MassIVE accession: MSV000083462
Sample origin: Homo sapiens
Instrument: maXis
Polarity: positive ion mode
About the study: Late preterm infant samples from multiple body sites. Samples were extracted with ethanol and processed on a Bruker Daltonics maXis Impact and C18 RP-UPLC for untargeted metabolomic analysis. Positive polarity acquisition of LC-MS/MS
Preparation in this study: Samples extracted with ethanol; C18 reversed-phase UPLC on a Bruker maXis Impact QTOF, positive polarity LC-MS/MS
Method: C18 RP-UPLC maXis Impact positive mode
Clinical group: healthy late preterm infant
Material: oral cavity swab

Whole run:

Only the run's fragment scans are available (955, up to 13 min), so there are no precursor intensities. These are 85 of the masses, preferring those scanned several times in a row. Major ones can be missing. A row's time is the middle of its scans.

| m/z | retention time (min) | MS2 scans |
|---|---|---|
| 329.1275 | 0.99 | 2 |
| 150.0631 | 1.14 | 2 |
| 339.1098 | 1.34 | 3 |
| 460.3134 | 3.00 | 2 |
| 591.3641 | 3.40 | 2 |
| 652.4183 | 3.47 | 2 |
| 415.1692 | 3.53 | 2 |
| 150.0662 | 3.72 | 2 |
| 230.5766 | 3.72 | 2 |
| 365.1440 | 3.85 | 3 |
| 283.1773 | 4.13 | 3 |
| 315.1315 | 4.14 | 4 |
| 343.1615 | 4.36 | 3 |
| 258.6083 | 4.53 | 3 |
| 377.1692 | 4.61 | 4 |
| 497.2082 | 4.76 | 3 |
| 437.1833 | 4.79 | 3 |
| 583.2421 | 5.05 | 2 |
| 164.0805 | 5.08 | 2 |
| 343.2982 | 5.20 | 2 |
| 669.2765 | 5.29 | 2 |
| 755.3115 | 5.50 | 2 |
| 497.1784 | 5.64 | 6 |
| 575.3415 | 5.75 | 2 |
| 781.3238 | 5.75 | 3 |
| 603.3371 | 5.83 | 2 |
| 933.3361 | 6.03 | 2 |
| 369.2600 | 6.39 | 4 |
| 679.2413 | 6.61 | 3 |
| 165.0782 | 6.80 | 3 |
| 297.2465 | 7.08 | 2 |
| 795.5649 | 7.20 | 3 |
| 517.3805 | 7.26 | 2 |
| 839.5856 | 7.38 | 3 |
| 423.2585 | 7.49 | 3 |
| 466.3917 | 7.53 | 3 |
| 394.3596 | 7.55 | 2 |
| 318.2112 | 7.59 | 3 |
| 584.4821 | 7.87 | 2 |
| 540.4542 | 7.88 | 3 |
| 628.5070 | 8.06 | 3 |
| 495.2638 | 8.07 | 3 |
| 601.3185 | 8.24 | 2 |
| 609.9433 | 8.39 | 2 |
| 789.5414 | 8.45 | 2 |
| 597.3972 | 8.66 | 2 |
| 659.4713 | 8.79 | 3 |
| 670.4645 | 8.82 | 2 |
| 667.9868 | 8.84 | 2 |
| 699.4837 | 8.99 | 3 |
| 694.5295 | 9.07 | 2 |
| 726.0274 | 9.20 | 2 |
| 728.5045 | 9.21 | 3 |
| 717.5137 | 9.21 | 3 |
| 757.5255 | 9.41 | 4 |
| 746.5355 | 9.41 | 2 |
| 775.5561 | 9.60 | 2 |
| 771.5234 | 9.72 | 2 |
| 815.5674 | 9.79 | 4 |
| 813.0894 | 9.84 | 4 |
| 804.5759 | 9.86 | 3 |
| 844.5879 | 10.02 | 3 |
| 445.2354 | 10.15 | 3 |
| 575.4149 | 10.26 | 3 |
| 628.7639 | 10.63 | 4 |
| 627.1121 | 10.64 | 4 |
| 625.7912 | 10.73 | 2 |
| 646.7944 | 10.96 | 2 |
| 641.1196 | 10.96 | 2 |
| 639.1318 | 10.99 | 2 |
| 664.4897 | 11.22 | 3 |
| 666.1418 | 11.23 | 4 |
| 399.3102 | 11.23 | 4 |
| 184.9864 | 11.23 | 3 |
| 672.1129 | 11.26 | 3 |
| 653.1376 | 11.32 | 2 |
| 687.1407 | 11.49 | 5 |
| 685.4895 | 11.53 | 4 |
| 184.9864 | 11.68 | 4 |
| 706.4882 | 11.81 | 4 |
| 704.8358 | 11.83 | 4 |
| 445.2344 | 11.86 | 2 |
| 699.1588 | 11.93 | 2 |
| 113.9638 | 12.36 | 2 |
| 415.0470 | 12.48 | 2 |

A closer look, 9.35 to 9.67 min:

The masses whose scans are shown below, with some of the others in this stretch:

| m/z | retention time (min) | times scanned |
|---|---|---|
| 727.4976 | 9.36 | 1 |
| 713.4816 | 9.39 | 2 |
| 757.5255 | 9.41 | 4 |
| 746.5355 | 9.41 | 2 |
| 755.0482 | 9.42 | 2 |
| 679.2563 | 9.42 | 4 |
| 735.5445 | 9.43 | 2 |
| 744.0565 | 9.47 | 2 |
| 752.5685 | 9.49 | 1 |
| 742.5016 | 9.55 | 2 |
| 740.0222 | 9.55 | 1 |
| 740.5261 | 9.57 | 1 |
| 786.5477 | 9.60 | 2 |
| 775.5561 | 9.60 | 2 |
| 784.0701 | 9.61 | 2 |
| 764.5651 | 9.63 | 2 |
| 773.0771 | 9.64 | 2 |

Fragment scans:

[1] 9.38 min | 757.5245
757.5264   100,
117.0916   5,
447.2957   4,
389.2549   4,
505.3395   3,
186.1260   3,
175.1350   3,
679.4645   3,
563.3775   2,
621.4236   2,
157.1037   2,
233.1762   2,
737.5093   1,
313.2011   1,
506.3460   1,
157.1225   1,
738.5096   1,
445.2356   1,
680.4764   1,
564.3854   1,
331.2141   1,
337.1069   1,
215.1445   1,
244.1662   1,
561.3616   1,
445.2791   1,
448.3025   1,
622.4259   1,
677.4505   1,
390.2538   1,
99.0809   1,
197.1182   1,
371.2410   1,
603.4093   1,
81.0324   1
Best ion formula, uncertain: C42H75N2NaO6P+. Another ion of the same compound would help confirm this.
Peak formulas, by exact mass:
99.0809: C6H11O+
117.0916: C6H13O2+
157.1225: C9H17O2+
215.1445: C15H19O+
244.1662: C14H23NNaO+
757.5264: C42H75N2NaO6P+ (precursor)

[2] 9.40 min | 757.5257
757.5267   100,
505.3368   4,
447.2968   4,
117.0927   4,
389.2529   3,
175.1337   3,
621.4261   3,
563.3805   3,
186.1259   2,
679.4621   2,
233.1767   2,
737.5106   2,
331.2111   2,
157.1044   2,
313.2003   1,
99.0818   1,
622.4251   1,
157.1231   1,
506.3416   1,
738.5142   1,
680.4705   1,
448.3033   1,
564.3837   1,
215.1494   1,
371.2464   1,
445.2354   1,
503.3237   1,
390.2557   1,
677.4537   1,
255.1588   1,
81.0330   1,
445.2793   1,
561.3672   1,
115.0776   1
Best ion formula, uncertain: C42H75N2NaO6P+. Another ion of the same compound would help confirm this.
Peak formulas, by exact mass:
99.0818: C6H11O+
117.0927: C6H13O2+
157.1231: C9H17O2+
175.1337: C9H19O3+
186.1259: C11H17NNa+
757.5267: C42H75N2NaO6P+ (precursor)

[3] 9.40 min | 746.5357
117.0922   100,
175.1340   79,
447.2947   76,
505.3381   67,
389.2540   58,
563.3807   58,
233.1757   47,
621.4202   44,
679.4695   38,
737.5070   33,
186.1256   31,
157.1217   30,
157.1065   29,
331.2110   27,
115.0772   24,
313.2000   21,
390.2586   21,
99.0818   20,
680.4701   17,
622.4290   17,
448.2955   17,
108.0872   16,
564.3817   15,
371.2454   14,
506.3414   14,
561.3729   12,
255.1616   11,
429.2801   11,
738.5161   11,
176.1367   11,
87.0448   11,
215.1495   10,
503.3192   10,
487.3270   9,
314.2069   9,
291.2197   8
Low-mass fragments fit 115.0772 C6H11O2+, 87.0448 C4H7O2+. Formula candidates: C47H72NO6+, score 0.10. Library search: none.

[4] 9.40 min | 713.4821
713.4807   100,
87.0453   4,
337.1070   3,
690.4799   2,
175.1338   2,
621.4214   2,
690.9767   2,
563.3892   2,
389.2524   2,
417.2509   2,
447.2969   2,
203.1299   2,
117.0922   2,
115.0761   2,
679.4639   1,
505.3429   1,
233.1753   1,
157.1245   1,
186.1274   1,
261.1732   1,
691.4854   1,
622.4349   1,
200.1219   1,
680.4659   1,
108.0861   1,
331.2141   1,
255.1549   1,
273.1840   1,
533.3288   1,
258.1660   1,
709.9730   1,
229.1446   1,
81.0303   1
Low-mass fragments fit 157.1245 C9H17O2+, 87.0453 C4H7O2+. Formula: undetermined. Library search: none.

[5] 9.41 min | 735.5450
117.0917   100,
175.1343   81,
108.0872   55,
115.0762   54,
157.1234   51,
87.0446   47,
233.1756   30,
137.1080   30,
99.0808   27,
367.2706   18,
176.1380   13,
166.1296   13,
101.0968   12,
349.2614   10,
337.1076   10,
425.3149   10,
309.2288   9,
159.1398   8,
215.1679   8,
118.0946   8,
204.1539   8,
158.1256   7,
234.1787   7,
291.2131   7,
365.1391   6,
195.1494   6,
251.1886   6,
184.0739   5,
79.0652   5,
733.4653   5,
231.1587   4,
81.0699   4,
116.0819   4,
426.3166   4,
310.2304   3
Best ion formula, uncertain: C42H76N2O6P+. This scan alone may not settle the call.
Peak formulas, by exact mass:
81.0699: C6H9+
87.0446: C4H7O2+
99.0808: C6H11O+
101.0968: C6H13O+
115.0762: C6H11O2+
117.0917: C6H13O2+
157.1234: C9H17O2+
159.1398: C9H19O2+
184.0739: C5H15NO4P+
291.2131: C22H27+
367.2706: C17H40N2O4P+

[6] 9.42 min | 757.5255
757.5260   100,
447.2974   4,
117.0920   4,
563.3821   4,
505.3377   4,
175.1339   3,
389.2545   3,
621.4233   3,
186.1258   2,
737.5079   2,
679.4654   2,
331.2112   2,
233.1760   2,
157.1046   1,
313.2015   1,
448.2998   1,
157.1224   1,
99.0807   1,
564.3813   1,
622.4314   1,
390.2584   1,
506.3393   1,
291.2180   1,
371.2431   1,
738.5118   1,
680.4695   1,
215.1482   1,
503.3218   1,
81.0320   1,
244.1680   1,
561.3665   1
Best ion formula, uncertain: C42H75N2NaO6P+. Another ion of the same compound would help confirm this.
Peak formulas, by exact mass:
99.0807: C6H11O+
117.0920: C6H13O2+
157.1224: C9H17O2+
175.1339: C9H19O3+
186.1258: C11H17NNa+
757.5260: C42H75N2NaO6P+ (precursor)

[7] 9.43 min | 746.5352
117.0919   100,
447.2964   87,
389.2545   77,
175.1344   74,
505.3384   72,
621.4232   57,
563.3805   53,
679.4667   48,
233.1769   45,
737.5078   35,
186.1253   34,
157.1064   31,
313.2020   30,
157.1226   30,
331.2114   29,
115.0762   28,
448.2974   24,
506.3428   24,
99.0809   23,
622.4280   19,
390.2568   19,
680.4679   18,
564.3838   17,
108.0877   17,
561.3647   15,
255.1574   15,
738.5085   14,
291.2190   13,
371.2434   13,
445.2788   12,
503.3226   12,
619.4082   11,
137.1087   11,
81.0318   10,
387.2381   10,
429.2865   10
Low-mass fragments fit 137.1087 C8H13N2+. Formula candidates: C47H72NO6+, score 0.08. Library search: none.

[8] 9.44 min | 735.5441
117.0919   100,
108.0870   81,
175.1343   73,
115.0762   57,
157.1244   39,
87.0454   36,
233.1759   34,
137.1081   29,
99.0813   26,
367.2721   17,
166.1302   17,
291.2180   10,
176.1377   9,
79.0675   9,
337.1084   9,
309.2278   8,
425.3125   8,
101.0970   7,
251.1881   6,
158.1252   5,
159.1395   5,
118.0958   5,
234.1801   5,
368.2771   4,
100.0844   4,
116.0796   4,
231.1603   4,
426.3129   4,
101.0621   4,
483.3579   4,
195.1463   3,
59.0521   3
Best ion formula, uncertain: C42H76N2O6P+. This scan alone may not settle the call.
Peak formulas, by exact mass:
87.0454: C4H7O2+
99.0813: C6H11O+
101.0970: C6H13O+
115.0762: C6H11O2+
117.0919: C6H13O2+
157.1244: C9H17O2+
159.1395: C9H19O2+
426.3129: C24H45NO3P+

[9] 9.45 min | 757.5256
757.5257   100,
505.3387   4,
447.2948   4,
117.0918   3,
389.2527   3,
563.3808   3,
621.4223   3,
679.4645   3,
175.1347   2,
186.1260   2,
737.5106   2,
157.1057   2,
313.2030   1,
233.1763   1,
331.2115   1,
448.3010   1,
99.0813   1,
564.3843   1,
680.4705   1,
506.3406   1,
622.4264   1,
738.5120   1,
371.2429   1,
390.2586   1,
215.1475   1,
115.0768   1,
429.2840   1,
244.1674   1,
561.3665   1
Best ion formula, uncertain: C42H75N2NaO6P+. Another ion of the same compound would help confirm this.
Peak formulas, by exact mass:
99.0813: C6H11O+
115.0768: C6H11O2+
117.0918: C6H13O2+
757.5257: C42H75N2NaO6P+ (precursor)

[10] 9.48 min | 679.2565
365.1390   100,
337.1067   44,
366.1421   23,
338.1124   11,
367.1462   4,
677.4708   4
Formula candidates: C33H43O15+, score 0.25; C31H44NaO15+, score 0.10. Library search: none.

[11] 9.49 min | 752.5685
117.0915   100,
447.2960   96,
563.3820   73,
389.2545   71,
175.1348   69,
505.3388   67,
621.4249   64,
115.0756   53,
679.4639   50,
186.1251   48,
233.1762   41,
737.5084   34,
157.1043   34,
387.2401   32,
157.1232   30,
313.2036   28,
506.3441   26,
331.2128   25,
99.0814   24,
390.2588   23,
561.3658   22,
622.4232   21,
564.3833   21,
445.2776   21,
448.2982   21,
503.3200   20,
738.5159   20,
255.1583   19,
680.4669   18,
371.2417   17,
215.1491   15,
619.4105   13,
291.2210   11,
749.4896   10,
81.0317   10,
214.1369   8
Formula candidates: C43H78NO9+, score 0.21. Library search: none.

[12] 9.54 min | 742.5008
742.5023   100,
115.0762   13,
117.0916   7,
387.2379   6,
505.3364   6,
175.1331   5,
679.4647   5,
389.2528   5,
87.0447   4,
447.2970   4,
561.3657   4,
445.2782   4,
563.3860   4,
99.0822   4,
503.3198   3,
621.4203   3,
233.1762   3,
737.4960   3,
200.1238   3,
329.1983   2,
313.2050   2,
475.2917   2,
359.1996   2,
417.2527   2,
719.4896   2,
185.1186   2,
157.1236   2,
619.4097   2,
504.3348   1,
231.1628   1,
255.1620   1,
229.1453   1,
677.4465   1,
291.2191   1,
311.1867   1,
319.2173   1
Low-mass fragments fit 99.0822 C6H11O+, 87.0447 C4H7O2+. Formula candidates: C40H73NO9P+, score 0.34. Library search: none.

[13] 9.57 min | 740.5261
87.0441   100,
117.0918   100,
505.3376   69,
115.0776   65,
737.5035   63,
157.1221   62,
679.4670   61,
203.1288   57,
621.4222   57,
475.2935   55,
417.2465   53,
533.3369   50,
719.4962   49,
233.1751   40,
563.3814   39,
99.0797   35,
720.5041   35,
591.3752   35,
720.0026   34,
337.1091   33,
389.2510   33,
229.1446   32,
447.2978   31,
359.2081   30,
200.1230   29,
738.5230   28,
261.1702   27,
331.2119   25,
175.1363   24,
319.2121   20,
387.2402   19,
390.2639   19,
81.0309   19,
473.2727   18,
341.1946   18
Best ion formula, uncertain: C39H76NNaO8P+. Another ion of the same compound would help confirm this.

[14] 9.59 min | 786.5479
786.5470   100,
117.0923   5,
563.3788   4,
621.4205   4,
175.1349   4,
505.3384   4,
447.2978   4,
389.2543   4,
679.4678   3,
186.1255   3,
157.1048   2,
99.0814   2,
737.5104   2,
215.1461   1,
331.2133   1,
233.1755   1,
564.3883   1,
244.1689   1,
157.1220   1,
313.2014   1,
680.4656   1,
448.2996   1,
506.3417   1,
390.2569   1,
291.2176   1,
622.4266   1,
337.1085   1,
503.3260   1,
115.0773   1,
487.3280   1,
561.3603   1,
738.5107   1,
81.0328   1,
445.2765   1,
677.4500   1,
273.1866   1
A weak lead: PC O-36:6, C44H78NO7P, [M+Na]+. Another ion of the same compound would help confirm this.
Peak formulas, by exact mass:
99.0814: C6H11O+
115.0773: C6H11O2+
117.0923: C6H13O2+
157.1220: C9H17O2+
175.1349: C9H19O3+
186.1255: C11H17NNa+
215.1461: C15H19O+
233.1755: C12H25O4+
273.1866: C18H25O2+
447.2978: C25H45NaO3P+
786.5470: C44H78NNaO7P+ (precursor)

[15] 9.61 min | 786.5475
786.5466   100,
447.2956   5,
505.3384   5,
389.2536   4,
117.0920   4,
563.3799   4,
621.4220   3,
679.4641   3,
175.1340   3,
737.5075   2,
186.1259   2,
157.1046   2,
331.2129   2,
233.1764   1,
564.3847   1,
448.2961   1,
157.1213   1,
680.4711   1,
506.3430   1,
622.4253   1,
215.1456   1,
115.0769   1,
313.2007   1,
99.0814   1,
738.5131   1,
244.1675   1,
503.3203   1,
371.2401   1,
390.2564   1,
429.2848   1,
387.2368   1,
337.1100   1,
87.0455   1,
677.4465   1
Best ion formula, uncertain: C44H78NNaO7P+. Another ion of the same compound would help confirm this.
Peak formulas, by exact mass:
87.0455: C4H7O2+
99.0814: C6H11O+
115.0769: C6H11O2+
117.0920: C6H13O2+
157.1213: C9H17O2+
175.1340: C9H19O3+
186.1259: C11H17NNa+
215.1456: C15H19O+
233.1764: C12H25O4+
677.4465: C37H67NaO7P+
786.5466: C44H78NNaO7P+ (precursor)

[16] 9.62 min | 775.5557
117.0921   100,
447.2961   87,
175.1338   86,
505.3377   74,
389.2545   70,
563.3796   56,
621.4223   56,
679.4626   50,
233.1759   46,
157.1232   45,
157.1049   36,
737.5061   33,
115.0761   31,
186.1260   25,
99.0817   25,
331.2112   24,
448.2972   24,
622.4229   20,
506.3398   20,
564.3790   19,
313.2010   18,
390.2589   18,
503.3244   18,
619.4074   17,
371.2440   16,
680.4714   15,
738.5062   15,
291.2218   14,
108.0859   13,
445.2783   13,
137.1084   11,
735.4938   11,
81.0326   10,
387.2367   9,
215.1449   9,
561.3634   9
Low-mass fragments fit 137.1084 C8H13N2+. Formula: undetermined. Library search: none.

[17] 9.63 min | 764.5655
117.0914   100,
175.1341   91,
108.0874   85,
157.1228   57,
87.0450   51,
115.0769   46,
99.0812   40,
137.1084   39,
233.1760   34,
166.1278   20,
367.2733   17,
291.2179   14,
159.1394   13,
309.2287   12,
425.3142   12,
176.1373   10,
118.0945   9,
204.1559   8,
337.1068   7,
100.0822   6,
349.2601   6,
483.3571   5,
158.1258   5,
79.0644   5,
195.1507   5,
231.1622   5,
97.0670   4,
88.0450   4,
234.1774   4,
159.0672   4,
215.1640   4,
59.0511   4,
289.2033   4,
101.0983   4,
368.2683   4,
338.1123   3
Appears at about the same time as scan 14, and the two masses fit one molecule, C44H78NO7P, as [M+Na]+ there and [M+H]+ here. A weak lead: PC O-36:6, C44H78NO7P, [M+H]+. This scan alone may not settle the call.
Peak formulas, by exact mass:
87.0450: C4H7O2+
99.0812: C6H11O+
115.0769: C6H11O2+
117.0914: C6H13O2+
157.1228: C9H17O2+
159.0672: C7H11O4+
159.1394: C9H19O2+
175.1341: C9H19O3+
215.1640: C12H23O3+
233.1760: C12H25O4+

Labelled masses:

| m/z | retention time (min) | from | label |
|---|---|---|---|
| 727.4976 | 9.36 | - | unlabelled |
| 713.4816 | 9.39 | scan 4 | unlabelled |
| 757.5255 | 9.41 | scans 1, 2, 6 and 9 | tentatively C42H75N2NaO6P+ |
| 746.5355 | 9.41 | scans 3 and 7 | unlabelled |
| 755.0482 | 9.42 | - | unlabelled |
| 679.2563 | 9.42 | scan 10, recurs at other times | unlabelled (perhaps background, or a peak's tail) |
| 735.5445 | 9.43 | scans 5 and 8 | tentatively C42H76N2O6P+ |
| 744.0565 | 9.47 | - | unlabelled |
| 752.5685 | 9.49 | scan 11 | unlabelled |
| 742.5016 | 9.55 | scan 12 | unlabelled |
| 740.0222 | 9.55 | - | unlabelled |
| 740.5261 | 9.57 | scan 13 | tentatively C39H76NNaO8P+ |
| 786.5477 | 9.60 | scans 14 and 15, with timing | probably [M+Na]+ of the molecule that gives 764.5651 (tentatively PC O-36:6) |
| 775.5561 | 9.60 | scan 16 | unlabelled |
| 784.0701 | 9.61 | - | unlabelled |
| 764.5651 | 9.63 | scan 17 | tentatively PC O-36:6, C44H78NO7P [M+H]+ |
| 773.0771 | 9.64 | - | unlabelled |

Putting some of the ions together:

- At 9.63 min, 2 masses probably come from one molecule, tentatively PC O-36:6 (C44H78NO7P): 764.5651 [M+H]+ and 786.5477 [M+Na]+.